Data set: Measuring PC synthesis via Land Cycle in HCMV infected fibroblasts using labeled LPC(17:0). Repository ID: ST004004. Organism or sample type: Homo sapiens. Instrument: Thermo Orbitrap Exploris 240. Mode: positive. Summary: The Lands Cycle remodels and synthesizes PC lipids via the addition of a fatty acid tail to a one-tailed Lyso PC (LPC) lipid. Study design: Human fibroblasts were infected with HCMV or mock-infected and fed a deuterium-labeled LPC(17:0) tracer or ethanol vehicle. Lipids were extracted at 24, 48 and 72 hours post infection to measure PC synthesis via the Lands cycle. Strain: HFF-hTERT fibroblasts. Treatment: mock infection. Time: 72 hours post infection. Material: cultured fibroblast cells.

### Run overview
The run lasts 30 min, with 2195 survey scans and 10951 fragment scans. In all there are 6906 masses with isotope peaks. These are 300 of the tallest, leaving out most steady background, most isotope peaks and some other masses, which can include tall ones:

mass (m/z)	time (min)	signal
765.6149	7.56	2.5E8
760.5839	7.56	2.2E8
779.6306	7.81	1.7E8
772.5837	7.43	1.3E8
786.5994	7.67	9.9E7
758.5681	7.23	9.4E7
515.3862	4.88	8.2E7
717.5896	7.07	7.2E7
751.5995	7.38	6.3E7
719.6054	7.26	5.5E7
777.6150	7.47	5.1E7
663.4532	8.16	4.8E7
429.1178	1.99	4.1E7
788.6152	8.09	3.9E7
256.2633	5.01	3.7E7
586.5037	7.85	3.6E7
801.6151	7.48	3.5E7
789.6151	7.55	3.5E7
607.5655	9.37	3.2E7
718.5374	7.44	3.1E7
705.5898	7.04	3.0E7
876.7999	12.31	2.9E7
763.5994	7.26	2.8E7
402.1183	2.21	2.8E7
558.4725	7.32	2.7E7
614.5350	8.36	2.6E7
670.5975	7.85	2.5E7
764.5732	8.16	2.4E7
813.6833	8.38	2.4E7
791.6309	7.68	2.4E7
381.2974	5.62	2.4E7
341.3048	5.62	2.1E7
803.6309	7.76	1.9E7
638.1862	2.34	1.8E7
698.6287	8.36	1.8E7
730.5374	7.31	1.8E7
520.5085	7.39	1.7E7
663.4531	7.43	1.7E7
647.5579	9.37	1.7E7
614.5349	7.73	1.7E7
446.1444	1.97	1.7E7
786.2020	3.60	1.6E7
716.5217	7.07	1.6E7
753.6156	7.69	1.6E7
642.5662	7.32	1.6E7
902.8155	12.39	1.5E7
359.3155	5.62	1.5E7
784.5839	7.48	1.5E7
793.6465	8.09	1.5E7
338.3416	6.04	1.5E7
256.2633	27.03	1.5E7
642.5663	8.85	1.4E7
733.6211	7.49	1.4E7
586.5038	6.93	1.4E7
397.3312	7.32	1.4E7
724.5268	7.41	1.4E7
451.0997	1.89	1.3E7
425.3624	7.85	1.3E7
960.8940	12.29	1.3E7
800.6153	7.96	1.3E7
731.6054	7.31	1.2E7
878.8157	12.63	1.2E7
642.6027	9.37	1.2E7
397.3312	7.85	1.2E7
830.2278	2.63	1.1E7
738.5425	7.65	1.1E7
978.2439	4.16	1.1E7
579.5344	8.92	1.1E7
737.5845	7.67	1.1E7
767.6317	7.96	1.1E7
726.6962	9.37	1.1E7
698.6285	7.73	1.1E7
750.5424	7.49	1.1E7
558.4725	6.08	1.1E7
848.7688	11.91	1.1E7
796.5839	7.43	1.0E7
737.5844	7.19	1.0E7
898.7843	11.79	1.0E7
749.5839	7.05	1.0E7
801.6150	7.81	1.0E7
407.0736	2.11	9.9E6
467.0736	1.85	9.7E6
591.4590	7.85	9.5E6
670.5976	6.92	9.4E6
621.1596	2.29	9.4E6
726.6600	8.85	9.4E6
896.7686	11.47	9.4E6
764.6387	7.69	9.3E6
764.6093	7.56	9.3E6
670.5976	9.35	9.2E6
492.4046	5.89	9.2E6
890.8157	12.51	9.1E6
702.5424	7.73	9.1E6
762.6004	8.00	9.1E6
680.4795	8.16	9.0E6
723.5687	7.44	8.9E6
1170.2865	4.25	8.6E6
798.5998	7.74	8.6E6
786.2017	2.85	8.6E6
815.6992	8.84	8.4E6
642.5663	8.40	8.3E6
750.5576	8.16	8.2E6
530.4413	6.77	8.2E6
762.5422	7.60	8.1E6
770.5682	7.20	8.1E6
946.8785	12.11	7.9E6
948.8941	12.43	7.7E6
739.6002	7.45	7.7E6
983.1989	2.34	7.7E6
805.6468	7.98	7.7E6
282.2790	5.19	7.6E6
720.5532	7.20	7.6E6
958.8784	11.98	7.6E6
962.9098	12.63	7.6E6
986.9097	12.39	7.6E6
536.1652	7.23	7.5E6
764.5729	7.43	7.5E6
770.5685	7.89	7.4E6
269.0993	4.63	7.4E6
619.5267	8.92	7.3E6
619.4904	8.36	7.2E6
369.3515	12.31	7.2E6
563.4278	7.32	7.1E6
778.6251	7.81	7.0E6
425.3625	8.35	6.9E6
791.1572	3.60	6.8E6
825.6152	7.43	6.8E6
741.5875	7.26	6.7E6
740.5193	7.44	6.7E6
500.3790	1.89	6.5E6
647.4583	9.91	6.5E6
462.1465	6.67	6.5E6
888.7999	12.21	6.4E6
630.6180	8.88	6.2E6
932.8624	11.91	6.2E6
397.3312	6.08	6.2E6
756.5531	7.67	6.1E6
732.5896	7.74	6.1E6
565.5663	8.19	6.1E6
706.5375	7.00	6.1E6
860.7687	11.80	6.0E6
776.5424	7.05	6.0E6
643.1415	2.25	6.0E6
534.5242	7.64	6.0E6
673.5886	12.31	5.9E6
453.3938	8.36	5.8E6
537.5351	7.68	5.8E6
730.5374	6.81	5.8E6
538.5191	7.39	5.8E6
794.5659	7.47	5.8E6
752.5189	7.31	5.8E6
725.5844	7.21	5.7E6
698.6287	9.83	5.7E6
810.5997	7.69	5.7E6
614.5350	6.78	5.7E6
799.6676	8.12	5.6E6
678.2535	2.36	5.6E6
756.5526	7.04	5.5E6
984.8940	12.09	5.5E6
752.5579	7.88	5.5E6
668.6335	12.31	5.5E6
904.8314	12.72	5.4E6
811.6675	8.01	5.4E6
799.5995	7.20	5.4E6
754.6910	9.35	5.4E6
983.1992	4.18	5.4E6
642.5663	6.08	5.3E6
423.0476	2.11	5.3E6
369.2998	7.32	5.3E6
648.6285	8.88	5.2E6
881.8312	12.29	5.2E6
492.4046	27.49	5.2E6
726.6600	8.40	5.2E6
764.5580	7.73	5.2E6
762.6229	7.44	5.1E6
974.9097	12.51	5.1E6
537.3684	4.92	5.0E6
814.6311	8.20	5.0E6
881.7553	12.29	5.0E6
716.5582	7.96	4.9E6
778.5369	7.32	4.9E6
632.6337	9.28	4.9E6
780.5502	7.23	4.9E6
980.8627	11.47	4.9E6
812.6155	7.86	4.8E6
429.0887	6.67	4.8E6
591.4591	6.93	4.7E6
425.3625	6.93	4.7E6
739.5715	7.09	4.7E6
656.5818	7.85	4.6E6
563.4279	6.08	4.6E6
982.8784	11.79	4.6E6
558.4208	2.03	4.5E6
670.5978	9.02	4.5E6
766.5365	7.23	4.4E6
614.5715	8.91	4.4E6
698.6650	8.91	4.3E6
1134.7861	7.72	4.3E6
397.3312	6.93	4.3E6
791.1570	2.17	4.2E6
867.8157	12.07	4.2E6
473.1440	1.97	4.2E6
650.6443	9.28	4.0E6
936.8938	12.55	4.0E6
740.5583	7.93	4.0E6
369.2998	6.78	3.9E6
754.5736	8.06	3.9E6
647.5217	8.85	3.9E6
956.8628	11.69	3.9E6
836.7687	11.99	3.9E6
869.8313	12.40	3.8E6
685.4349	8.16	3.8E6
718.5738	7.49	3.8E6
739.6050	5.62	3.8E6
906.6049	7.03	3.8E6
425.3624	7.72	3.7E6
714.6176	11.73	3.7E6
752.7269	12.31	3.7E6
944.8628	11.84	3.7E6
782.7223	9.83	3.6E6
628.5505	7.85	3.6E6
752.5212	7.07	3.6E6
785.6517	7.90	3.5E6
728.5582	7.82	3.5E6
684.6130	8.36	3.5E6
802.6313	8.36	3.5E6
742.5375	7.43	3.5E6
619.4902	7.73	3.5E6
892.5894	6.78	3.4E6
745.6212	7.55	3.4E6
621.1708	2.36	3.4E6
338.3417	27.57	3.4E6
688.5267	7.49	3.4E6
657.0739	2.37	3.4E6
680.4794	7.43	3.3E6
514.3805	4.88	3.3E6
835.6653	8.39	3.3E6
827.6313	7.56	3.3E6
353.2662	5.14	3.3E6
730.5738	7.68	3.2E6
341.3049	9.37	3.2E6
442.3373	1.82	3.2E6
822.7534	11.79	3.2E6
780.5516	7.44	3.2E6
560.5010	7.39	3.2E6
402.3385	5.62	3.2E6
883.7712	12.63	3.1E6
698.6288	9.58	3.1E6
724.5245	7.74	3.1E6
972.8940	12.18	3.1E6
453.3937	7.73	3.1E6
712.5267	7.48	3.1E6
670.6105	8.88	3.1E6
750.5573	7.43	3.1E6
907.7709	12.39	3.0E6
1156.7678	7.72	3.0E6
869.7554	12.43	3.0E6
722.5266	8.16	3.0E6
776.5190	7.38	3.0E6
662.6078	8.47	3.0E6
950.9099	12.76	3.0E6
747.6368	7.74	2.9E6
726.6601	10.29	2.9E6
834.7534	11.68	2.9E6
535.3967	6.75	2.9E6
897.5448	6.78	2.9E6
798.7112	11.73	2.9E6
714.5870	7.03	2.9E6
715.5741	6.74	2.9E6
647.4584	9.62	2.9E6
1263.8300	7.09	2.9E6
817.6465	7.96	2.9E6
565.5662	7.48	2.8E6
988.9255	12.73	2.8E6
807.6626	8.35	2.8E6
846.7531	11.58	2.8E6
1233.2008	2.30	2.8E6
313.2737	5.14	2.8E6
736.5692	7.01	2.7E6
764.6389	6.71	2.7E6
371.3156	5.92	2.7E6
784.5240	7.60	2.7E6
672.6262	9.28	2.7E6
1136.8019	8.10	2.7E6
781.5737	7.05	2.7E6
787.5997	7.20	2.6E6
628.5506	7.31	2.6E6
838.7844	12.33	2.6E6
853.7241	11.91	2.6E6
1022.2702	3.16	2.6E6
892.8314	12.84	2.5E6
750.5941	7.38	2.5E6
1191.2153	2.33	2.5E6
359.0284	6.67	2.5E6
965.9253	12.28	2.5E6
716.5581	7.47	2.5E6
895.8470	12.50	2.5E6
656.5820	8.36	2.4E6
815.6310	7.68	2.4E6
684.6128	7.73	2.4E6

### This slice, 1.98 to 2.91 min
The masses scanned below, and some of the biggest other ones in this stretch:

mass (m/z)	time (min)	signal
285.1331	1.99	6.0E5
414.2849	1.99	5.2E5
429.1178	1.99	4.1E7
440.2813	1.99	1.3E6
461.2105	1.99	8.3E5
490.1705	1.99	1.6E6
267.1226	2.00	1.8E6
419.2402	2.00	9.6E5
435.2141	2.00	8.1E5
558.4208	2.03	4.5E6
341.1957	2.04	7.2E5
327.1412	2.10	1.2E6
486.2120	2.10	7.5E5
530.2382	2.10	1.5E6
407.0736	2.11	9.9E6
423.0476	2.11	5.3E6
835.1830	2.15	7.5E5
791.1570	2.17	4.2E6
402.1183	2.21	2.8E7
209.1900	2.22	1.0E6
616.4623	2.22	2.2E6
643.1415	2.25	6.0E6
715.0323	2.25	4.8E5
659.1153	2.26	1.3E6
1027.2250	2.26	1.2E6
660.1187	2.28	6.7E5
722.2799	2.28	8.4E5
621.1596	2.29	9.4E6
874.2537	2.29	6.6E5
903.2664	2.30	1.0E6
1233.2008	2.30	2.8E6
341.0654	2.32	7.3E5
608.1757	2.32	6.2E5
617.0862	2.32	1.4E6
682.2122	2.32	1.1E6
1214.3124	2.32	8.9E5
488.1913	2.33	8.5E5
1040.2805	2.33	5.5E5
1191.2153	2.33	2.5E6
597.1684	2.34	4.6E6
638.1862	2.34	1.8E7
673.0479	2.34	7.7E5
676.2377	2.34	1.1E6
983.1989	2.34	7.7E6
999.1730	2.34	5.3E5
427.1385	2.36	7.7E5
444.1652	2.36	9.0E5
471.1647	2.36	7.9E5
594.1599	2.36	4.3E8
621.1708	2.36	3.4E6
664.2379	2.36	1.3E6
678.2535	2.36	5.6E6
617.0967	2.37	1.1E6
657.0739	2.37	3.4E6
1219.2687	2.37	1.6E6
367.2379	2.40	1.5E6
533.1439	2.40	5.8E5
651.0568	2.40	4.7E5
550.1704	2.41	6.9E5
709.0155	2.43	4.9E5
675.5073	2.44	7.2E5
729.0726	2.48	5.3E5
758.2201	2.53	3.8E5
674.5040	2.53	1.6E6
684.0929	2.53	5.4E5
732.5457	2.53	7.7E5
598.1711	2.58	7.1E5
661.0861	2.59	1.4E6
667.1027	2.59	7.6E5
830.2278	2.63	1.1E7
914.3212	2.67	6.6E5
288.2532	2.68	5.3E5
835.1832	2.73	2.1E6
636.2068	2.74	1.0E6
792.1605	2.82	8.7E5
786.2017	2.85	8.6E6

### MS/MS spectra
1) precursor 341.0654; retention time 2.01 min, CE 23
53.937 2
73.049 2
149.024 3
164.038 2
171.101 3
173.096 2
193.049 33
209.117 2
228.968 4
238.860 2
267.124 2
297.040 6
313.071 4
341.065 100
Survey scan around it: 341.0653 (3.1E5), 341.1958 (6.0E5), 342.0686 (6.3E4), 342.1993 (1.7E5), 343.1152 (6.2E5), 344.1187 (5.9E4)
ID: Ion formula C18H13O7+; adduct and structure open. (p = 0.98).
Peaks: 149.024 C8H5O3+; 193.049 C10H9O4+; 297.040 C16H9O6+ (C2H4O lost); 313.071 C17H13O6+ (CO lost); 341.065 precursor
Structure candidates for C18H14O8 [M+H-H2O]+, most likely first: 0.35 O=C(O)c1ccccc1C(=O)OCCOC(=O)c1ccccc1C(=O)O; 0.65 not listed

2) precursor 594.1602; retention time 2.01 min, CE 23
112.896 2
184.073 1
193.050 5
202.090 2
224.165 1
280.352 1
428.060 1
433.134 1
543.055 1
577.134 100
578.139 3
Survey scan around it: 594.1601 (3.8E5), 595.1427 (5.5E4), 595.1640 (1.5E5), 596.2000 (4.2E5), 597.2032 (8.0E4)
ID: Ion formula probably C30H28NO12+. (p = 0.72).
Peaks: 193.050 C10H9O4+; 577.134 C30H25O12+ (NH3 lost)

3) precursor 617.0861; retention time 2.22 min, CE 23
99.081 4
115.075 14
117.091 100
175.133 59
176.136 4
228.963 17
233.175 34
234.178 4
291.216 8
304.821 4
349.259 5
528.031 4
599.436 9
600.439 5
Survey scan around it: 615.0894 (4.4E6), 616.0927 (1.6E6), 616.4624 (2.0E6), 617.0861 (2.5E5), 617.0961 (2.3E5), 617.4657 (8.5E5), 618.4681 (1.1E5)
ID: No confident match or formula. The spectrum may be mixed.

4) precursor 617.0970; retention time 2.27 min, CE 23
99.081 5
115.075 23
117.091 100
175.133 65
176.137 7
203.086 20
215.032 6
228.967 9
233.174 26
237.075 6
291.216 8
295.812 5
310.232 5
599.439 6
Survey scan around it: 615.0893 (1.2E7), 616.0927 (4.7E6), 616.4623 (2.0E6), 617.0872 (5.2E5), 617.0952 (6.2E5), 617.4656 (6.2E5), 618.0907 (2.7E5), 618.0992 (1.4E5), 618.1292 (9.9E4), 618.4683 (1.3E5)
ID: Unassigned. The spectrum may be mixed.

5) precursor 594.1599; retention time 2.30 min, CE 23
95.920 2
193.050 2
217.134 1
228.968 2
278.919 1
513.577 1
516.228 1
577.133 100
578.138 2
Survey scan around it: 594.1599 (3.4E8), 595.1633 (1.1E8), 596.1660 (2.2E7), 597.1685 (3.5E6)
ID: Ion formula probably C30H28NO12+. (p = 0.72).
Peaks: 577.133 C30H25O12+ (NH3 lost)

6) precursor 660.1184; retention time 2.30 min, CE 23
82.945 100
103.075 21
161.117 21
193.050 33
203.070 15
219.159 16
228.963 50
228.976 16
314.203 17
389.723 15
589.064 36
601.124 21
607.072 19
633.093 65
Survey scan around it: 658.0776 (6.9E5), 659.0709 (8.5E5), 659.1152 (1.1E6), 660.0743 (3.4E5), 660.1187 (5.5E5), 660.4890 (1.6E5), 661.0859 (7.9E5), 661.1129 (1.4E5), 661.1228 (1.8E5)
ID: Unknown.

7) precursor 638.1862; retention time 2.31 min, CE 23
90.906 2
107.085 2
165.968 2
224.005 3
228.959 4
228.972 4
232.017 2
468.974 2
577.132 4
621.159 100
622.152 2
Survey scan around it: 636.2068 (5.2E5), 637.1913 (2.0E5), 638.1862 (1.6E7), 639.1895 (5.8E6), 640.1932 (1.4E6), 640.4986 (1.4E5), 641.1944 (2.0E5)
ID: Losses from the precursor: NH3 to 621.159.

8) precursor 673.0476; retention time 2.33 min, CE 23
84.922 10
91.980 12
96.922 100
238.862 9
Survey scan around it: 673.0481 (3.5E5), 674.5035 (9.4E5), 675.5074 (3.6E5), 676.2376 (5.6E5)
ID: Reads as inorganic or metal-containing ion. (p = 0.65)

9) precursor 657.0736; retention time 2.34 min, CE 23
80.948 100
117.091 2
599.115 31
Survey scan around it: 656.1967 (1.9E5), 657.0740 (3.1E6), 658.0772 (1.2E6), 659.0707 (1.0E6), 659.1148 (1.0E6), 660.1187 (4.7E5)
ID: Reads as inorganic or metal-containing ion. This scan alone may not settle the call. (p = 0.78)

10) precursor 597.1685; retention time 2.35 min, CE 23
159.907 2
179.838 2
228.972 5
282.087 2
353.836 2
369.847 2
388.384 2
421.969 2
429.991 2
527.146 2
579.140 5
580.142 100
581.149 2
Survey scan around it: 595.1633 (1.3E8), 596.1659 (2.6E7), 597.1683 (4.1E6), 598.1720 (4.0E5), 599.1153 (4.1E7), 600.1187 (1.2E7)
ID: Ranked ion formulas (unconfirmed): C27H33BrF3N4O3+, score 0.20. Losses from the precursor: NH3 to 580.142.

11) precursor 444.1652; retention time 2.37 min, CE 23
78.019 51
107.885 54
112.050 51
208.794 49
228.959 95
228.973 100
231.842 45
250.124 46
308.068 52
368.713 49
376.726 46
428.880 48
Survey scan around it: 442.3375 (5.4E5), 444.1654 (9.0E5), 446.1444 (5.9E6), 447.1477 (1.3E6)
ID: Ion formula probably C23H26NO8+. Another ion of the same compound would help confirm this. Some main peaks are unassigned, so the spectrum may be mixed.

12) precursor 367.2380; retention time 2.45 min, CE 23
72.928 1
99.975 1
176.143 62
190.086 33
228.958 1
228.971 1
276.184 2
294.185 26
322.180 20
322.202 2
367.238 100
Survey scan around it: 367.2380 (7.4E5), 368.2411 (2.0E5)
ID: Best structure, with high confidence: 2-Benzyl-2-dimethylamino-1-(4-morpholinophenyl)-1-butanone, CCC(Cc1ccccc1)(C(=O)c1ccc(N2CCOCC2)cc1)N(C)C (C23H30N2O2, [M+H]+). (p = 0.93). Class: Oxazinanes.
Peaks: 176.143 C12H18N+; 190.086 C11H12NO2+; 294.185 C20H24NO+ (C3H7NO lost); 322.180 C21H24NO2+ (C2H7N lost); 367.238 precursor
Structure candidates for C23H30N2O2 [M+H]+, most likely first: 0.93 2-Benzyl-2-dimethylamino-1-(4-morpholinophenyl)-1-butanone, CCC(Cc1ccccc1)(C(=O)c1ccc(N2CCOCC2)cc1)N(C)C; 0.07 not listed

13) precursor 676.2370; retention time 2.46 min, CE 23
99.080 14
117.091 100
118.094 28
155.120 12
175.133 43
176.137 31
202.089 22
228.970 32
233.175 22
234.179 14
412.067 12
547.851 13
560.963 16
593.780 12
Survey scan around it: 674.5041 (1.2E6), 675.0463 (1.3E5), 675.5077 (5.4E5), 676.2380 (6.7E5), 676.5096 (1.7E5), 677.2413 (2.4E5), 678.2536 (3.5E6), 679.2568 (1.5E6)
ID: Unassigned.

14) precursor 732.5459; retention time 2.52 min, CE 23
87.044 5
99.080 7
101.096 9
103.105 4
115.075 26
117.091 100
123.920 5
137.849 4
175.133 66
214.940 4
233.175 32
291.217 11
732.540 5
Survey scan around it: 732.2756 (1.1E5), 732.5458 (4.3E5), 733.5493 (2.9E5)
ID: Likely PPG (12), CC(O)COC(C)COC(C)COC(C)COC(C)COC(C)COC(C)COC(C)COC(C)COC(C)COC(C)COC(C)CO (C36H74O13, [M+NH4]+). (p = 0.89). Class: Organooxygen compounds.
Peaks: 87.044 C4H7O2+; 99.080 C6H11O+; 101.096 C6H13O+; 115.075 C6H11O2+; 117.091 C6H13O2+; 175.133 C9H19O3+; 233.175 C12H25O4+; 291.217 C15H31O5+; 732.540 precursor
Structure candidates for C36H74O13 [M+NH4]+, most likely first: 0.89 PPG (12), CC(O)COC(C)COC(C)COC(C)COC(C)COC(C)COC(C)COC(C)COC(C)COC(C)COC(C)COC(C)CO; 0.11 not listed

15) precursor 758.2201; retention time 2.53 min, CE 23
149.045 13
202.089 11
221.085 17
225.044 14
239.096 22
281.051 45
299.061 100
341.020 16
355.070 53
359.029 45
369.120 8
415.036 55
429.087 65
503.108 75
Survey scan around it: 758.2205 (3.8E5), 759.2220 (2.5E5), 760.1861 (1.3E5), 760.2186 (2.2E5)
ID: Unassigned.

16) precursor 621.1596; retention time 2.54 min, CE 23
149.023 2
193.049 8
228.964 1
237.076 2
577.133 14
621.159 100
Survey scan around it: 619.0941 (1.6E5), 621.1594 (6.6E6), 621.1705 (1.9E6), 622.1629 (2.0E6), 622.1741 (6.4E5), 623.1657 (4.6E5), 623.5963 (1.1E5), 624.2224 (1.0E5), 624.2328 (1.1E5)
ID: Ranked ion formulas (unconfirmed): C32H29O13+, score 0.84. The first would be C32H28O13 as [M+H]+. If C32H29O13+: assigned ions: 577.133 C30H25O12+, 237.076 C12H13O5+, 193.049 C10H9O4+, 149.023 C8H5O3+.

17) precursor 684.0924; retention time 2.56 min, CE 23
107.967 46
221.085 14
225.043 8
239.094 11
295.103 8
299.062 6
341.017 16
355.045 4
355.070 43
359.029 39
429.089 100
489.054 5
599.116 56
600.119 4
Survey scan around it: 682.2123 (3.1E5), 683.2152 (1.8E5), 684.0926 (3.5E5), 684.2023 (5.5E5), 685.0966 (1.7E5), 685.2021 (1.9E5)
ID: Reads as siloxane background ion. (p = 0.95) The spectrum may be mixed.

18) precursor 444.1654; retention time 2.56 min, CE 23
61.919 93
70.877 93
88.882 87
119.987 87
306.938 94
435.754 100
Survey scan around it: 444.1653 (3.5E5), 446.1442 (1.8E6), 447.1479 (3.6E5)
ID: Ion formula probably C23H26NO8+. Another ion of the same compound would help confirm this. Some main peaks are unassigned, so the spectrum may be mixed.

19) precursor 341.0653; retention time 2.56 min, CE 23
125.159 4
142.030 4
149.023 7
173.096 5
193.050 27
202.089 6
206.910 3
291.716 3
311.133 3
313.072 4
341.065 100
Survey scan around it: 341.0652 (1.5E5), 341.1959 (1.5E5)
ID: Ion formula C18H13O7+; adduct and structure open. This scan alone may not settle the call. (p = 0.96).
Peaks: 149.023 C8H5O3+; 193.050 C10H9O4+; 341.065 precursor
Structure candidates for C18H14O8 [M+H-H2O]+, most likely first: 0.31 O=C(O)c1ccccc1C(=O)OCCOC(=O)c1ccccc1C(=O)O; 0.69 not listed

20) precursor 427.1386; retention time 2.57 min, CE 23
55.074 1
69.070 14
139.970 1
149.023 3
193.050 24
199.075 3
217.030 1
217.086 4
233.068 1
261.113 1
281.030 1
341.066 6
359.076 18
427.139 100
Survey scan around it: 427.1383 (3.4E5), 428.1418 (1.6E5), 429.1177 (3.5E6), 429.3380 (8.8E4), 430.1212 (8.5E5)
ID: Ion C23H23O8+, likely [M+H]+ of C23H22O8; structure open. (p = 0.78).
Peaks: 69.070 C5H9+; 149.023 C8H5O3+; 193.050 C10H9O4+; 199.075 C13H11O2+; 217.086 C13H13O3+; 261.113 C15H17O4+; 341.066 C18H13O7+ (C5H10O lost); 359.076 C18H15O8+ (C5H8 lost); 427.139 precursor

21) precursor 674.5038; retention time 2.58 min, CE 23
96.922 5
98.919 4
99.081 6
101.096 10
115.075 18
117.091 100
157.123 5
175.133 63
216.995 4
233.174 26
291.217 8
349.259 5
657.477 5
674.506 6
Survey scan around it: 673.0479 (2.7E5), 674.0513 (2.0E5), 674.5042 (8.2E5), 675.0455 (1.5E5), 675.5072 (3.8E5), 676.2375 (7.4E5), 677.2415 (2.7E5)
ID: Likely PPG (11), CC(O)COC(C)COC(C)COC(C)COC(C)COC(C)COC(C)COC(C)COC(C)COC(C)COC(C)CO (C33H68O12, [M+NH4]+). (p = 0.70). Class: Organooxygen compounds.
Peaks: 99.081 C6H11O+; 101.096 C6H13O+; 115.075 C6H11O2+; 117.091 C6H13O2+; 157.123 C9H17O2+; 175.133 C9H19O3+; 233.174 C12H25O4+; 291.217 C15H31O5+; 349.259 C18H37O6+; 657.477 C33H69O12+ (NH3 lost); 674.506 precursor
Structure candidates for C33H68O12 [M+NH4]+, most likely first: 0.70 PPG (11), CC(O)COC(C)COC(C)COC(C)COC(C)COC(C)COC(C)COC(C)COC(C)COC(C)COC(C)CO; 0.30 not listed

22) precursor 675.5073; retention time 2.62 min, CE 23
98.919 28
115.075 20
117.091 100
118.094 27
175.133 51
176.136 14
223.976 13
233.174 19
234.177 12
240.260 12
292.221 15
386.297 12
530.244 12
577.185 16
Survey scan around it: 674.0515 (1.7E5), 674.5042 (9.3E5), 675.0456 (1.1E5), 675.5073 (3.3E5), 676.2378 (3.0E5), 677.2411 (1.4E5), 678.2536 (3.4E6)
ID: Likely PPG (11), CC(O)COC(C)COC(C)COC(C)COC(C)COC(C)COC(C)COC(C)COC(C)COC(C)COC(C)CO (C33H68O12, [M+NH4]+). The selected precursor is its M+1 isotope peak. (p = 0.76)

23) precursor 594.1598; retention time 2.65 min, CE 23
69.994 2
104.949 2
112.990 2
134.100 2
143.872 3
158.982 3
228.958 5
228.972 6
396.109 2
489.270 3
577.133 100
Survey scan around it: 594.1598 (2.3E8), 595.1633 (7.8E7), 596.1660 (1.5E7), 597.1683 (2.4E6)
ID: Ion formula probably C30H28NO12+. This scan alone may not settle the call. (p = 0.70).
Peaks: 577.133 C30H25O12+ (NH3 lost)

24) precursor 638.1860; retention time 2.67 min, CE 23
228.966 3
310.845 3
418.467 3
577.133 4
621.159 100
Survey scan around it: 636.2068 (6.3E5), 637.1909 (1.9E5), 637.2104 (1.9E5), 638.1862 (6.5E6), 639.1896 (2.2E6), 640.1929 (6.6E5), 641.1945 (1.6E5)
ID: Ranked ion formulas (unconfirmed): C32H32NO13+, score 0.81. The first would be C32H28O13 as [M+NH4]+. Losses from the precursor: NH3 to 621.159.

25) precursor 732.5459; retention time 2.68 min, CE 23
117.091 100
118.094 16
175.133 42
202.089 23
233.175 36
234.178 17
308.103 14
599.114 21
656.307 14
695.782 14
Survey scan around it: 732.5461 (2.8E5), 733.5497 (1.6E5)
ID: Likely PPG (12), CC(O)COC(C)COC(C)COC(C)COC(C)COC(C)COC(C)COC(C)COC(C)COC(C)COC(C)COC(C)CO (C36H74O13, [M+NH4]+). (p = 0.85). Class: Organooxygen compounds.
Peaks: 117.091 C6H13O2+; 175.133 C9H19O3+; 233.175 C12H25O4+
Structure candidates for C36H74O13 [M+NH4]+, most likely first: 0.85 PPG (12), CC(O)COC(C)COC(C)COC(C)COC(C)COC(C)COC(C)COC(C)COC(C)COC(C)COC(C)COC(C)CO; 0.15 not listed

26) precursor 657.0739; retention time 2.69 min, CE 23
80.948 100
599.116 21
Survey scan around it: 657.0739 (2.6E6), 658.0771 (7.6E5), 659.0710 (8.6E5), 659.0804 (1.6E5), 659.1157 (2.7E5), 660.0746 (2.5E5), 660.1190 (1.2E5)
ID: Reads as inorganic or metal-containing ion. This scan alone may not settle the call. (p = 0.78)

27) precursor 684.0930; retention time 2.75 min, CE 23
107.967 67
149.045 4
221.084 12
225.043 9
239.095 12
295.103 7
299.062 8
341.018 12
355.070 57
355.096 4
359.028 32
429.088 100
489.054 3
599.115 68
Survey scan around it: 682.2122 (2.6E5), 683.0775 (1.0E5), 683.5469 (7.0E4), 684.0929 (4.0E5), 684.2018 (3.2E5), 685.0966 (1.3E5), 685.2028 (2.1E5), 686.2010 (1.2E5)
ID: Reads as siloxane background ion. (p = 0.95)

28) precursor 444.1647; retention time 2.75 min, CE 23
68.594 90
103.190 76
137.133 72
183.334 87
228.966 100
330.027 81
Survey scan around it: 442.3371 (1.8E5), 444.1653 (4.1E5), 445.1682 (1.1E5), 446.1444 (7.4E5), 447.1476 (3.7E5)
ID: Ion formula probably C23H26NO8+. Another ion of the same compound would help confirm this. Some main peaks are unassigned, so the spectrum may be mixed.

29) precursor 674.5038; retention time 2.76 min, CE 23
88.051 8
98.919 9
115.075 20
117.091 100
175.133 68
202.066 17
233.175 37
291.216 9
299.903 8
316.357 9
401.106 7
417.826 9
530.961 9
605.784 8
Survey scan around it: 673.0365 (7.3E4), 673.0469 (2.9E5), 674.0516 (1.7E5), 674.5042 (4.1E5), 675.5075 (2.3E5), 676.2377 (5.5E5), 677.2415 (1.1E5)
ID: [M+NH4]+ of C33H68O12; best candidate, uncertain: PPG (11), CC(O)COC(C)COC(C)COC(C)COC(C)COC(C)COC(C)COC(C)COC(C)COC(C)COC(C)CO. (p = 0.68). Class: Organooxygen compounds.
Peaks: 115.075 C6H11O2+; 117.091 C6H13O2+; 175.133 C9H19O3+; 233.175 C12H25O4+; 291.216 C15H31O5+
Structure candidates for C33H68O12 [M+NH4]+, most likely first: 0.68 PPG (11), CC(O)COC(C)COC(C)COC(C)COC(C)COC(C)COC(C)COC(C)COC(C)COC(C)COC(C)CO; 0.32 not listed

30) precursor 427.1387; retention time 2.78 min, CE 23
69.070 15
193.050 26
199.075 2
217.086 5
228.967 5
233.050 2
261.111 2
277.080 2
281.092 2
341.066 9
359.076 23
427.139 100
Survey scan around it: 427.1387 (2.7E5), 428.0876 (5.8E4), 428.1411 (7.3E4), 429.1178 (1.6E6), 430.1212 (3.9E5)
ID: Ion formula probably C23H23O8+. (p = 0.83).
Peaks: 69.070 C5H9+; 193.050 C10H9O4+; 199.075 C13H11O2+; 217.086 C13H13O3+; 261.111 C15H17O4+; 341.066 C18H13O7+ (C5H10O lost); 359.076 C18H15O8+ (C5H8 lost); 427.139 precursor

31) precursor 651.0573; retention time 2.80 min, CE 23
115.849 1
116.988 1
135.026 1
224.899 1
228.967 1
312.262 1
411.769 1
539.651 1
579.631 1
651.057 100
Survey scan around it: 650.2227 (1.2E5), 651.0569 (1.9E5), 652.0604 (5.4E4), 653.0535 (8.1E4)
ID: Reads as inorganic or metal-containing ion. (p = 0.65)

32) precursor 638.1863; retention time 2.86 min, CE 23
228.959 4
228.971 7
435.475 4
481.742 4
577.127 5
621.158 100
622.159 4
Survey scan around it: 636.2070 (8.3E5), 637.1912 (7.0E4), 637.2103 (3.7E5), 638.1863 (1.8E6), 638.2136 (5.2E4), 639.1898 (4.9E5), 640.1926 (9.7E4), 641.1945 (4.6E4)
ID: Ion formula probably C32H32NO13+.

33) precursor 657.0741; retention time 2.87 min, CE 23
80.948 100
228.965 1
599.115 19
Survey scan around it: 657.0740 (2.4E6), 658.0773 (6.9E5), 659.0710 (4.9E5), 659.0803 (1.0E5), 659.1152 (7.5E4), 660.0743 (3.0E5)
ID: Reads as inorganic or metal-containing ion. This scan alone may not settle the call. (p = 0.78)

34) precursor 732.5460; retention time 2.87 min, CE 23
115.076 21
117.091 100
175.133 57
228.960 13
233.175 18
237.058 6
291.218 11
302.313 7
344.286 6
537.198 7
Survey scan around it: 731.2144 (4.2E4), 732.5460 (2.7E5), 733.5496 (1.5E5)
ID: Likely PPG (12), CC(O)COC(C)COC(C)COC(C)COC(C)COC(C)COC(C)COC(C)COC(C)COC(C)COC(C)COC(C)CO (C36H74O13, [M+NH4]+). (p = 0.87). Class: Organooxygen compounds.
Peaks: 115.076 C6H11O2+; 117.091 C6H13O2+; 175.133 C9H19O3+; 233.175 C12H25O4+
Structure candidates for C36H74O13 [M+NH4]+, most likely first: 0.87 PPG (12), CC(O)COC(C)COC(C)COC(C)COC(C)COC(C)COC(C)COC(C)COC(C)COC(C)COC(C)COC(C)CO; 0.13 not listed

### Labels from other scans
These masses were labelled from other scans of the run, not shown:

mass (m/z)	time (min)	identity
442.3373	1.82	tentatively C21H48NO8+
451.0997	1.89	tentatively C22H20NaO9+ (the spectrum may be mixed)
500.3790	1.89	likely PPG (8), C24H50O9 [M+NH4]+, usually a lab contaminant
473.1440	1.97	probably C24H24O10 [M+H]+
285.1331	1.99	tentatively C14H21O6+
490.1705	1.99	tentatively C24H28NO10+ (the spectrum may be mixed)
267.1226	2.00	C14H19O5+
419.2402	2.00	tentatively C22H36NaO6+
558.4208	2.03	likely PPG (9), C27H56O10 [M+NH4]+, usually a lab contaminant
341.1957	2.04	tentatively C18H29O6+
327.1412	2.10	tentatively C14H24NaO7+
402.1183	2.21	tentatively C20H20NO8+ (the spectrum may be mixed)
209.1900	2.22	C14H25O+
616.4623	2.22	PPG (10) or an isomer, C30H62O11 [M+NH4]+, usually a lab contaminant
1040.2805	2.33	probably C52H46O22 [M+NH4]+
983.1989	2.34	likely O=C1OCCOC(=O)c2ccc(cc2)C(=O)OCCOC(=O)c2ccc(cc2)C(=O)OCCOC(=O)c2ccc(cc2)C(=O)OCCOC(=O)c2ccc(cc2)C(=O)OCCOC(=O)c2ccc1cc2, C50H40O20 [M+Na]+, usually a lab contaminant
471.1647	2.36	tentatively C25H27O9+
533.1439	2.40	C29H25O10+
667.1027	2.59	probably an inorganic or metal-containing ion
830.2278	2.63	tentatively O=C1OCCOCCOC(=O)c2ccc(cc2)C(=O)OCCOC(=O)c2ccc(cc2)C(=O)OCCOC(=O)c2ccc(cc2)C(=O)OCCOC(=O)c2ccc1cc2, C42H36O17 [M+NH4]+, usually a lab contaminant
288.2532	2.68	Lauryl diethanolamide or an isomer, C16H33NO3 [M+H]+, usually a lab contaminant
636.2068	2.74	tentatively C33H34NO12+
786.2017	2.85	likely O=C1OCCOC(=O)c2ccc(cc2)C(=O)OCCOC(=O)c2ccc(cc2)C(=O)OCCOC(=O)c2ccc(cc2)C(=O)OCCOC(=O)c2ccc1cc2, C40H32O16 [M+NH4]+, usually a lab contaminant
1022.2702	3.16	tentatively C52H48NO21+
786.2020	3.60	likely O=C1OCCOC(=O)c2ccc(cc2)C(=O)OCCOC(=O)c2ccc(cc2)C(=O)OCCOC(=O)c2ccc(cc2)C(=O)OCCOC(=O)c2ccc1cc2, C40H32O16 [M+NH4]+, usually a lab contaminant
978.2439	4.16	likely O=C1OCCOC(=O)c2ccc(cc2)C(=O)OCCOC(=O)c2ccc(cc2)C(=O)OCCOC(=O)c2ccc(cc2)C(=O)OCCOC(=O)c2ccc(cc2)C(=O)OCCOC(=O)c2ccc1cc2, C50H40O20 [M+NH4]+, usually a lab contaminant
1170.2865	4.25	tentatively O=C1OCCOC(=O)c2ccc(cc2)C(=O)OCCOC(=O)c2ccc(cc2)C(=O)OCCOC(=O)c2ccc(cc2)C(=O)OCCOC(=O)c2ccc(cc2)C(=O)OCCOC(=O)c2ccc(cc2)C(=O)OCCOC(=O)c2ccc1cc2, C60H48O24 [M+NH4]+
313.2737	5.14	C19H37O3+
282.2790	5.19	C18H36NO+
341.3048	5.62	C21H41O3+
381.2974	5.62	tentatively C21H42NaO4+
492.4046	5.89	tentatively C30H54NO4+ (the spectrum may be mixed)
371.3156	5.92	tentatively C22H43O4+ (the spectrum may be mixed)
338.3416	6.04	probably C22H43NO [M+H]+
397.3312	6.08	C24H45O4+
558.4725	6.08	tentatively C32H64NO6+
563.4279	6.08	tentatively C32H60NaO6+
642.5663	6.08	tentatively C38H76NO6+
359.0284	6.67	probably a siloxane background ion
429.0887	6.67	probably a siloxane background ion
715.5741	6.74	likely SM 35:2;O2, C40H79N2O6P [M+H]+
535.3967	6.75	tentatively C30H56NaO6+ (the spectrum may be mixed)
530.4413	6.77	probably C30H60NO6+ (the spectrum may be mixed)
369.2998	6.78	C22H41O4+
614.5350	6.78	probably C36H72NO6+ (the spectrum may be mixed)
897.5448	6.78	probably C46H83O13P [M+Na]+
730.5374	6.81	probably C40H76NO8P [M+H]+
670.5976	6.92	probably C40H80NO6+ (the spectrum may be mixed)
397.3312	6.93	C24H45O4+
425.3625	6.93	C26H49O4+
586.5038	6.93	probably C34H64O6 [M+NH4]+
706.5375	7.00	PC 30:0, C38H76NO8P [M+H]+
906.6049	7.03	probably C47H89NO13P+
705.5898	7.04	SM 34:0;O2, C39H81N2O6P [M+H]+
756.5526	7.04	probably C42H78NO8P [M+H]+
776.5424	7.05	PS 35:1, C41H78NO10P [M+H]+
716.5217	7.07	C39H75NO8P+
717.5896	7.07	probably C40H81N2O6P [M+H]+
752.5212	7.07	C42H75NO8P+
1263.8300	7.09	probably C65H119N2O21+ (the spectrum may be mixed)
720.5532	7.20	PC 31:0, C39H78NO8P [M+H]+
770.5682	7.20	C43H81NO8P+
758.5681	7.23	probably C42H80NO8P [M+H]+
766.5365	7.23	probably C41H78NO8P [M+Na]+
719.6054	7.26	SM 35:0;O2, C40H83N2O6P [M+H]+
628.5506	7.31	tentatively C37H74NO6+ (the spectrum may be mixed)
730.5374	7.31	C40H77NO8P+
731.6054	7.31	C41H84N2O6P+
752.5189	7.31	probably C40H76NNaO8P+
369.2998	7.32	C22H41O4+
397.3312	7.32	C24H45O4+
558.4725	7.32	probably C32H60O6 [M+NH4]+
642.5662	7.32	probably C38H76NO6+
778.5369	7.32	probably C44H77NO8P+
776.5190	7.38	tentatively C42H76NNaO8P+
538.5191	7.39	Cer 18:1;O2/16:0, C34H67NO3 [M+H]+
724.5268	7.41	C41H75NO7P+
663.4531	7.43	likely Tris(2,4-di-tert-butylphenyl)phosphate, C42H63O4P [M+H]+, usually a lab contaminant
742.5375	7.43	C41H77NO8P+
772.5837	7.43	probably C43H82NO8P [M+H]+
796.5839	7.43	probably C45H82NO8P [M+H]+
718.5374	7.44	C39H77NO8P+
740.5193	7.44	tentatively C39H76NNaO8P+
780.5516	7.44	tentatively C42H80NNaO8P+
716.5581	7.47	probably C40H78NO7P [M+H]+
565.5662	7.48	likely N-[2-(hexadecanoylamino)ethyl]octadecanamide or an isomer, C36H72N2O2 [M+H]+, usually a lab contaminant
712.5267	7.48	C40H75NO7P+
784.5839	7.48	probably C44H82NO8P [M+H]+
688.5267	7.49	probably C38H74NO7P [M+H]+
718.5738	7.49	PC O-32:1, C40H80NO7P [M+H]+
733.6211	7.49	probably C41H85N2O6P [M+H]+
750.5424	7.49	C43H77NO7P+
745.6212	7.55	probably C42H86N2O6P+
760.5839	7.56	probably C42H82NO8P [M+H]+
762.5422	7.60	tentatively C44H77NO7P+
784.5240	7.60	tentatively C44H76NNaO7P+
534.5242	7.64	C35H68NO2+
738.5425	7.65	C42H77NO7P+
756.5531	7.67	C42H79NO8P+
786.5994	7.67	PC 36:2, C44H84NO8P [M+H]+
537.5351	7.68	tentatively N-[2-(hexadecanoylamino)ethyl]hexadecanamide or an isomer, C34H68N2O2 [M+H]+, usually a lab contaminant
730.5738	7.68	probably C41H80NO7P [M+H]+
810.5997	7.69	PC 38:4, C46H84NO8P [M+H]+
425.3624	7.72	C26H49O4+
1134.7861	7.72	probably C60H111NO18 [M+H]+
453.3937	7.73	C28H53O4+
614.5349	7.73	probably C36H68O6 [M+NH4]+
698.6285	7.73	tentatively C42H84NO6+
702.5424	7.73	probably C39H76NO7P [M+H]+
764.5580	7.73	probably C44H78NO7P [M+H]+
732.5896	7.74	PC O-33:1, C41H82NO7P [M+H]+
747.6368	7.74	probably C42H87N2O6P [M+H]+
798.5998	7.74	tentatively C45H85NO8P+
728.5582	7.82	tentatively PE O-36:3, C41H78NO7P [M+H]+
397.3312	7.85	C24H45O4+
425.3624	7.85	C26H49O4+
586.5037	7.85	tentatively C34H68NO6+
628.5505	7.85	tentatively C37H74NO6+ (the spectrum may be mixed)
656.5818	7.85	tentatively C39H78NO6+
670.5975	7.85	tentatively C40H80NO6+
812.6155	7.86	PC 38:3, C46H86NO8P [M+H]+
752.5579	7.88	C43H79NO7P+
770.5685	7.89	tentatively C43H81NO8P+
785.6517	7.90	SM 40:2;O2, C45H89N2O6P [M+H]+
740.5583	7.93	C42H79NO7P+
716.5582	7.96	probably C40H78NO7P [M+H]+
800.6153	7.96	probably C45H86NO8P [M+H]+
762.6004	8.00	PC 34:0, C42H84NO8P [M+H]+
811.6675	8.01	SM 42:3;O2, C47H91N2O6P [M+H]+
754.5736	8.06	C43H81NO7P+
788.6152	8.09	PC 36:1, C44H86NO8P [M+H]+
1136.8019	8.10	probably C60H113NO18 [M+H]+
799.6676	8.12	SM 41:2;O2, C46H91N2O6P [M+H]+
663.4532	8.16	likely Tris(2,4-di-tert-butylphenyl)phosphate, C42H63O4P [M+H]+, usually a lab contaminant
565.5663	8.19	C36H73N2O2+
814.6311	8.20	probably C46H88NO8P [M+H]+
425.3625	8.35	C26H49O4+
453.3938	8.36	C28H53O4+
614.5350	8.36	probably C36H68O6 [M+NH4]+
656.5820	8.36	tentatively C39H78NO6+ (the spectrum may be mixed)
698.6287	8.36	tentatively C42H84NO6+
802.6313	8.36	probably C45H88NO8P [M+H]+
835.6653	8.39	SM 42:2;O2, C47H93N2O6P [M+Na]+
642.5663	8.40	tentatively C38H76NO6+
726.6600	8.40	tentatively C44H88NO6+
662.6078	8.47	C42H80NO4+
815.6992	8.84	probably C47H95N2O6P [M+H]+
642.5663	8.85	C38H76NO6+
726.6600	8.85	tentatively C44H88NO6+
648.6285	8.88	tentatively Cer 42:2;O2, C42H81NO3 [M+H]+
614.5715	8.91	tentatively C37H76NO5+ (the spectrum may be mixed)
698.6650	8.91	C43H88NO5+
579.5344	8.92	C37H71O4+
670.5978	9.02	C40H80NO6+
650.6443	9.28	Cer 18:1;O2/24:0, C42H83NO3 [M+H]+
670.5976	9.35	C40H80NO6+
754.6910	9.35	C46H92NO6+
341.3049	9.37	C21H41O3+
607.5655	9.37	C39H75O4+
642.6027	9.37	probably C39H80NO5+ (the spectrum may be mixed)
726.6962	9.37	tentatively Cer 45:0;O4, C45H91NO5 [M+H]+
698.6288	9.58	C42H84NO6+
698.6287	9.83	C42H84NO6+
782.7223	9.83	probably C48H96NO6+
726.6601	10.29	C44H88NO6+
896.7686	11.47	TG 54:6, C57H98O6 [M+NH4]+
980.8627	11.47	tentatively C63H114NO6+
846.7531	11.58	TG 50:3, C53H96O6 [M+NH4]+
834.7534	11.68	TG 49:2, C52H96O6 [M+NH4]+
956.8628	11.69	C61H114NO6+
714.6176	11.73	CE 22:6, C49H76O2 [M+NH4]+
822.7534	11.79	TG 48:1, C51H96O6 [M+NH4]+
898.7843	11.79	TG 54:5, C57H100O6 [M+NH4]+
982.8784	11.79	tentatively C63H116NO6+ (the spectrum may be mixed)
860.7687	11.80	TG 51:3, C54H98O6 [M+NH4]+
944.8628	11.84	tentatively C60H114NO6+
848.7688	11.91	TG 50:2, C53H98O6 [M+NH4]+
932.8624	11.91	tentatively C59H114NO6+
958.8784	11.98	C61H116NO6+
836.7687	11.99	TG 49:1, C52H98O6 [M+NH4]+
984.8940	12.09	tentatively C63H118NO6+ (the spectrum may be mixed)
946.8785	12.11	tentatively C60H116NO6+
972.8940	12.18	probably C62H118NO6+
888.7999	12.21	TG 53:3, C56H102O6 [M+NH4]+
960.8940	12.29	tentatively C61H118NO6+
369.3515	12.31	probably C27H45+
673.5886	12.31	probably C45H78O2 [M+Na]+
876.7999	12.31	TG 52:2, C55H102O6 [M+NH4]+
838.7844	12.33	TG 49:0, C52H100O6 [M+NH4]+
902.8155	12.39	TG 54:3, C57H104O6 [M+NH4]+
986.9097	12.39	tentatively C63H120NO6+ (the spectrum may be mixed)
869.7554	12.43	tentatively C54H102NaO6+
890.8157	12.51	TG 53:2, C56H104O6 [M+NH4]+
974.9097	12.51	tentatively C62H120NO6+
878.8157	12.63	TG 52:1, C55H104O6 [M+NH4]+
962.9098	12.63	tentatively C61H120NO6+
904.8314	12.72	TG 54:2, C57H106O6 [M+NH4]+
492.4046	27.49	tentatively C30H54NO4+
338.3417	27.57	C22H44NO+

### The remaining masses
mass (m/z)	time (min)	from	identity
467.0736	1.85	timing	probably [M+K]+ of the molecule that gives 451.0997 (tentatively C22H20O9)
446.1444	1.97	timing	probably [M+NH4]+ of the molecule that gives 451.0997 (tentatively C22H20O9)
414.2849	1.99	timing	probably [M+NH4]+ of the molecule that gives 419.2402 (tentatively C22H36O6)
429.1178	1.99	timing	probably [M+H]+ of the molecule that gives 451.0997 (tentatively C22H20O9)
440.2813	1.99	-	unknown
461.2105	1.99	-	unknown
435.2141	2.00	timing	probably [M+K]+ of the molecule that gives 419.2402 (tentatively C22H36O6)
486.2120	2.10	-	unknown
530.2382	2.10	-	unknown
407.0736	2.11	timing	probably [M+Na]+ of the molecule that gives 402.1183 (tentatively C20H16O8)
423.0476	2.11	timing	probably [M+K]+ of the molecule that gives 402.1183 (tentatively C20H16O8)
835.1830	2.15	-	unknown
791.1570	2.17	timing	probably [2M+Na]+ of the molecule that gives 402.1183 (tentatively C20H16O8)
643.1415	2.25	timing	probably [M+Na]+ of the molecule that gives 638.1862 (tentatively C32H28O13)
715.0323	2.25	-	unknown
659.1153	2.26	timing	probably [M+K]+ of the molecule that gives 638.1862 (tentatively C32H28O13)
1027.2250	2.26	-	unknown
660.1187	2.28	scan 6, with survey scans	probably an isotope peak of 659.1153
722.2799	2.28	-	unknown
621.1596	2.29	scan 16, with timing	probably [M+H]+ of the molecule that gives 638.1862 (tentatively C32H28O13)
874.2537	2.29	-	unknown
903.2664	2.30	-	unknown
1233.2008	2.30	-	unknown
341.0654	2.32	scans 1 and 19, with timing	C18H13O7+, probably an in-source fragment of the molecule that gives 427.1385 (C23H22O8)
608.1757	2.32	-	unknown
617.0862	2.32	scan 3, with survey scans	probably an isotope peak of 615.0892
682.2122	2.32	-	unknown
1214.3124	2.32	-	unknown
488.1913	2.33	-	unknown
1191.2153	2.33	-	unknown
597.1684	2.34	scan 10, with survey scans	probably an isotope peak of 594.1599
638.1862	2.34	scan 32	tentatively C32H32NO13+, which with 621.1596, 643.1415 and 659.1153 fits [M+NH4]+ of C32H28O13
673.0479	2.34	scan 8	probably an inorganic or metal-containing ion
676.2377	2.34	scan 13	unknown
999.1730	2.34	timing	probably [M+K]+ of the molecule that gives 983.1989 (C50H40O20), usually a lab contaminant
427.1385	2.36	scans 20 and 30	probably C23H22O8 [M+H]+
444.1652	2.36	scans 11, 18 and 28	tentatively C23H26NO8+ (the spectrum may be mixed)
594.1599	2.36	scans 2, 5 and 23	tentatively C30H28NO12+
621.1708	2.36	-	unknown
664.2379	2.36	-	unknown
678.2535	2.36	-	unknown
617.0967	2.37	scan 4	unknown
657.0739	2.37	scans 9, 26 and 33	probably an inorganic or metal-containing ion
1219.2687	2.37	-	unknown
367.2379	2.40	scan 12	2-Benzyl-2-dimethylamino-1-(4-morpholinophenyl)-1-butanone, C23H30N2O2 [M+H]+, usually a lab contaminant
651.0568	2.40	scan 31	probably an inorganic or metal-containing ion
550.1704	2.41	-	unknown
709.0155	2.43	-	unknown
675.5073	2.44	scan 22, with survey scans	probably an isotope peak of 674.5040
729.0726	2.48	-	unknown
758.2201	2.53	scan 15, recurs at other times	unknown (perhaps background, or a peak's tail)
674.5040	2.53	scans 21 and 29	likely PPG (11), C33H68O12 [M+NH4]+, usually a lab contaminant
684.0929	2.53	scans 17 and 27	probably a siloxane background ion
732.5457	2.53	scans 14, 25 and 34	likely PPG (12), C36H74O13 [M+NH4]+, usually a lab contaminant
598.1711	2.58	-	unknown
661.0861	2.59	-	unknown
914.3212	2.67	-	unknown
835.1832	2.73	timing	probably [M+Na]+ of the molecule that gives 830.2278 (C42H36O17), usually a lab contaminant
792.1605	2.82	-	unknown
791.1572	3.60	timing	probably [M+Na]+ of the molecule that gives 786.2020 (C40H32O16), usually a lab contaminant
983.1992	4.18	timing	probably [M+Na]+ of the molecule that gives 978.2439 (C50H40O20), usually a lab contaminant
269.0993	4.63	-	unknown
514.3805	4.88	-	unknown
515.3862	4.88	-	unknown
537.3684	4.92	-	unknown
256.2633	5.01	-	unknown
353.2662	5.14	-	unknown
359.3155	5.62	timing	probably [M+H]+ of the molecule that gives 381.2974 (tentatively C21H42O4)
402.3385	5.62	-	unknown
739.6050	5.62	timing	probably [2M+Na]+ of the molecule that gives 381.2974 (tentatively C21H42O4)
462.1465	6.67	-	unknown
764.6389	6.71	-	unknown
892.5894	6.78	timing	probably [M+NH4]+ of the molecule that gives 897.5448 (C46H83O13P)
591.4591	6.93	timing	probably [M+Na]+ of the molecule that gives 586.5038 (C34H64O6)
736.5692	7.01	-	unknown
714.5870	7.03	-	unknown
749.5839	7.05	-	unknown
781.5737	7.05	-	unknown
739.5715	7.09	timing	probably [M+Na]+ of the molecule that gives 717.5896 (C40H81N2O6P)
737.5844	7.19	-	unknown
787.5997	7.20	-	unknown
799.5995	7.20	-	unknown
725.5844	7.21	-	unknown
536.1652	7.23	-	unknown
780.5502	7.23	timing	probably [M+Na]+ of the molecule that gives 758.5681 (C42H80NO8P)
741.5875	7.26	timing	probably [M+Na]+ of the molecule that gives 719.6054 (SM 35:0;O2)
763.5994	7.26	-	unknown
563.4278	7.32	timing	probably [M+Na]+ of the molecule that gives 558.4725 (C32H60O6)
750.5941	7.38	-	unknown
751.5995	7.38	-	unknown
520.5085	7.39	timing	probably [M+H-H2O]+ of the molecule that gives 538.5191 (Cer 18:1;O2/16:0)
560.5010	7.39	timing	probably [M+Na]+ of the molecule that gives 538.5191 (Cer 18:1;O2/16:0)
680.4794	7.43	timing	probably [M+NH4]+ of the molecule that gives 663.4531 (likely Tris(2,4-di-tert-butylphenyl)phosphate), usually a lab contaminant
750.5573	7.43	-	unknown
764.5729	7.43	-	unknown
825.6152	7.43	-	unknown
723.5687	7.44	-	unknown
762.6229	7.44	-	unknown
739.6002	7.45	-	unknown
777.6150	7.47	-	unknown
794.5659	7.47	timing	probably [M+Na]+ of the molecule that gives 772.5837 (C43H82NO8P)
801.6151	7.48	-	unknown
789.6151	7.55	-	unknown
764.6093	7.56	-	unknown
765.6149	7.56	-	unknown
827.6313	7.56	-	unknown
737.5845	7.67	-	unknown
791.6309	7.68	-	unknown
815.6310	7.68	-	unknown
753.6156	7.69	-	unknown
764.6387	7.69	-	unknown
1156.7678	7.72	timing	probably [M+Na]+ of the molecule that gives 1134.7861 (C60H111NO18)
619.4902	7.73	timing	probably [M+Na]+ of the molecule that gives 614.5349 (C36H68O6)
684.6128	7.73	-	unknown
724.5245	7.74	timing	probably [M+Na]+ of the molecule that gives 702.5424 (C39H76NO7P)
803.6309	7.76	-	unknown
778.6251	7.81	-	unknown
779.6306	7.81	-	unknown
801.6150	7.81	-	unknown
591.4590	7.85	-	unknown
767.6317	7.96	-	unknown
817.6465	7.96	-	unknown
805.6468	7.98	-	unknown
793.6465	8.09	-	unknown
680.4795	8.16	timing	probably [M+NH4]+ of the molecule that gives 663.4532 (likely Tris(2,4-di-tert-butylphenyl)phosphate), usually a lab contaminant
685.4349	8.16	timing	probably [M+Na]+ of the molecule that gives 663.4532 (likely Tris(2,4-di-tert-butylphenyl)phosphate), usually a lab contaminant
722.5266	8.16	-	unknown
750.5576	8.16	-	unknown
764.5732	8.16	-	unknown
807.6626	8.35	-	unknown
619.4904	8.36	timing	probably [M+Na]+ of the molecule that gives 614.5350 (C36H68O6)
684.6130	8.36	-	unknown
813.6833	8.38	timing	probably [M+H]+ of the molecule that gives 835.6653 (SM 42:2;O2)
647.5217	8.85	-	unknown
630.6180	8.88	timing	probably [M+H-H2O]+ of the molecule that gives 648.6285 (tentatively Cer 42:2;O2)
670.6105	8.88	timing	probably [M+Na]+ of the molecule that gives 648.6285 (tentatively Cer 42:2;O2)
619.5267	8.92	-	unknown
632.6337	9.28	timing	probably [M+H-H2O]+ of the molecule that gives 650.6443 (Cer 18:1;O2/24:0)
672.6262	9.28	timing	probably [M+Na]+ of the molecule that gives 650.6443 (Cer 18:1;O2/24:0)
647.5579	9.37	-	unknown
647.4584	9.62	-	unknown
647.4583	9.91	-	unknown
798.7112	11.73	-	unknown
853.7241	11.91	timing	probably [M+Na]+ of the molecule that gives 848.7688 (TG 50:2)
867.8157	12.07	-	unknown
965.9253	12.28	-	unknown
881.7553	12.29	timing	probably [M+Na]+ of the molecule that gives 876.7999 (TG 52:2)
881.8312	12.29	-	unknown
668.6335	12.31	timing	probably [M+NH4]+ of the molecule that gives 673.5886 (C45H78O2)
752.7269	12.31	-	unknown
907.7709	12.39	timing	probably [M+Na]+ of the molecule that gives 902.8155 (TG 54:3)
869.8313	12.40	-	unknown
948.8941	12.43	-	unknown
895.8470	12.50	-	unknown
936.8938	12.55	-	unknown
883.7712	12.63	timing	probably [M+Na]+ of the molecule that gives 878.8157 (TG 52:1)
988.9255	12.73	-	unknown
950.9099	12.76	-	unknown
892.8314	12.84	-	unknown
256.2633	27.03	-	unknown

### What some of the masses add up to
- At 1.89 min, 4 masses probably come from one molecule, C22H20O9: 451.0997 [M+Na]+, 429.1178 [M+H]+, 446.1444 [M+NH4]+ and 467.0736 [M+K]+.
- At 2.00 min, 3 masses probably come from one molecule, C22H36O6: 419.2402 [M+Na]+, 414.2849 [M+NH4]+ and 435.2141 [M+K]+.
- At 2.21 min, 4 masses probably come from one molecule, C20H16O8: 402.1183 [M+NH4]+, 407.0736 [M+Na]+, 423.0476 [M+K]+ and 791.1570 [2M+Na]+.
- At 2.34 min, 2 masses probably come from one molecule, likely O=C1OCCOC(=O)c2ccc(cc2)C(=O)OCCOC(=O)c2ccc(cc2)C(=O)OCCOC(=O)c2ccc(cc2)C(=O)OCCOC(=O)c2ccc(cc2)C(=O)OCCOC(=O)c2ccc1cc2 (C50H40O20), usually a lab contaminant: 983.1989 [M+Na]+ and 999.1730 [M+K]+.
- At 2.34 min, 4 masses probably come from one molecule, C32H28O13: 638.1862 [M+NH4]+, 621.1596 [M+H]+, 643.1415 [M+Na]+ and 659.1153 [M+K]+.
- At 2.36 min, 2 masses probably come from one molecule, C23H22O8: 427.1385 [M+H]+ and 341.0654 fragment.
- At 2.63 min, 2 masses probably come from one molecule, tentatively O=C1OCCOCCOC(=O)c2ccc(cc2)C(=O)OCCOC(=O)c2ccc(cc2)C(=O)OCCOC(=O)c2ccc(cc2)C(=O)OCCOC(=O)c2ccc1cc2 (C42H36O17), usually a lab contaminant: 830.2278 [M+NH4]+ and 835.1832 [M+Na]+.
- At 3.60 min, 2 masses probably come from one molecule, likely O=C1OCCOC(=O)c2ccc(cc2)C(=O)OCCOC(=O)c2ccc(cc2)C(=O)OCCOC(=O)c2ccc(cc2)C(=O)OCCOC(=O)c2ccc1cc2 (C40H32O16), usually a lab contaminant: 786.2020 [M+NH4]+ and 791.1572 [M+Na]+.
- At 4.16 min, 2 masses probably come from one molecule, likely O=C1OCCOC(=O)c2ccc(cc2)C(=O)OCCOC(=O)c2ccc(cc2)C(=O)OCCOC(=O)c2ccc(cc2)C(=O)OCCOC(=O)c2ccc(cc2)C(=O)OCCOC(=O)c2ccc1cc2 (C50H40O20), usually a lab contaminant: 978.2439 [M+NH4]+ and 983.1992 [M+Na]+.
- At 5.62 min, 3 masses probably come from one molecule, C21H42O4: 381.2974 [M+Na]+, 359.3155 [M+H]+ and 739.6050 [2M+Na]+.
- At 6.78 min, 2 masses probably come from one molecule, C46H83O13P: 897.5448 [M+Na]+ and 892.5894 [M+NH4]+.
- At 6.93 min, 2 masses probably come from one molecule, C34H64O6: 586.5038 [M+NH4]+ and 591.4591 [M+Na]+.
- At 7.07 min, 2 masses probably come from one molecule, C40H81N2O6P: 717.5896 [M+H]+ and 739.5715 [M+Na]+.
- At 7.23 min, 2 masses probably come from one molecule, C42H80NO8P: 758.5681 [M+H]+ and 780.5502 [M+Na]+.
- At 7.26 min, 2 masses probably come from one molecule, SM 35:0;O2 (C40H83N2O6P): 719.6054 [M+H]+ and 741.5875 [M+Na]+.
- At 7.32 min, 2 masses probably come from one molecule, C32H60O6: 558.4725 [M+NH4]+ and 563.4278 [M+Na]+.
- At 7.39 min, 3 masses probably come from one molecule, Cer 18:1;O2/16:0 (C34H67NO3): 538.5191 [M+H]+, 560.5010 [M+Na]+ and 520.5085 [M+H-H2O]+.
- At 7.43 min, 2 masses probably come from one molecule, likely Tris(2,4-di-tert-butylphenyl)phosphate (C42H63O4P), usually a lab contaminant: 663.4531 [M+H]+ and 680.4794 [M+NH4]+.
- At 7.43 min, 2 masses probably come from one molecule, C43H82NO8P: 772.5837 [M+H]+ and 794.5659 [M+Na]+.
- At 7.72 min, 2 masses probably come from one molecule, C60H111NO18: 1134.7861 [M+H]+ and 1156.7678 [M+Na]+.
- At 7.73 min, 2 masses probably come from one molecule, C36H68O6: 614.5349 [M+NH4]+ and 619.4902 [M+Na]+.
- At 7.73 min, 2 masses probably come from one molecule, C39H76NO7P: 702.5424 [M+H]+ and 724.5245 [M+Na]+.
- At 8.16 min, 3 masses probably come from one molecule, likely Tris(2,4-di-tert-butylphenyl)phosphate (C42H63O4P), usually a lab contaminant: 663.4532 [M+H]+, 685.4349 [M+Na]+ and 680.4795 [M+NH4]+.
- At 8.36 min, 2 masses probably come from one molecule, C36H68O6: 614.5350 [M+NH4]+ and 619.4904 [M+Na]+.
- At 8.39 min, 2 masses probably come from one molecule, SM 42:2;O2 (C47H93N2O6P): 835.6653 [M+Na]+ and 813.6833 [M+H]+.
- At 8.88 min, 3 masses probably come from one molecule, tentatively Cer 42:2;O2 (C42H81NO3): 648.6285 [M+H]+, 670.6105 [M+Na]+ and 630.6180 [M+H-H2O]+.
- At 9.28 min, 3 masses probably come from one molecule, Cer 18:1;O2/24:0 (C42H83NO3): 650.6443 [M+H]+, 672.6262 [M+Na]+ and 632.6337 [M+H-H2O]+.
- At 11.91 min, 2 masses probably come from one molecule, TG 50:2 (C53H98O6): 848.7688 [M+NH4]+ and 853.7241 [M+Na]+.
- At 12.31 min, 2 masses probably come from one molecule, TG 52:2 (C55H102O6): 876.7999 [M+NH4]+ and 881.7553 [M+Na]+.
- At 12.31 min, 2 masses probably come from one molecule, C45H78O2: 673.5886 [M+Na]+ and 668.6335 [M+NH4]+.
- At 12.39 min, 2 masses probably come from one molecule, TG 54:3 (C57H104O6): 902.8155 [M+NH4]+ and 907.7709 [M+Na]+.
- At 12.63 min, 2 masses probably come from one molecule, TG 52:1 (C55H104O6): 878.8157 [M+NH4]+ and 883.7712 [M+Na]+.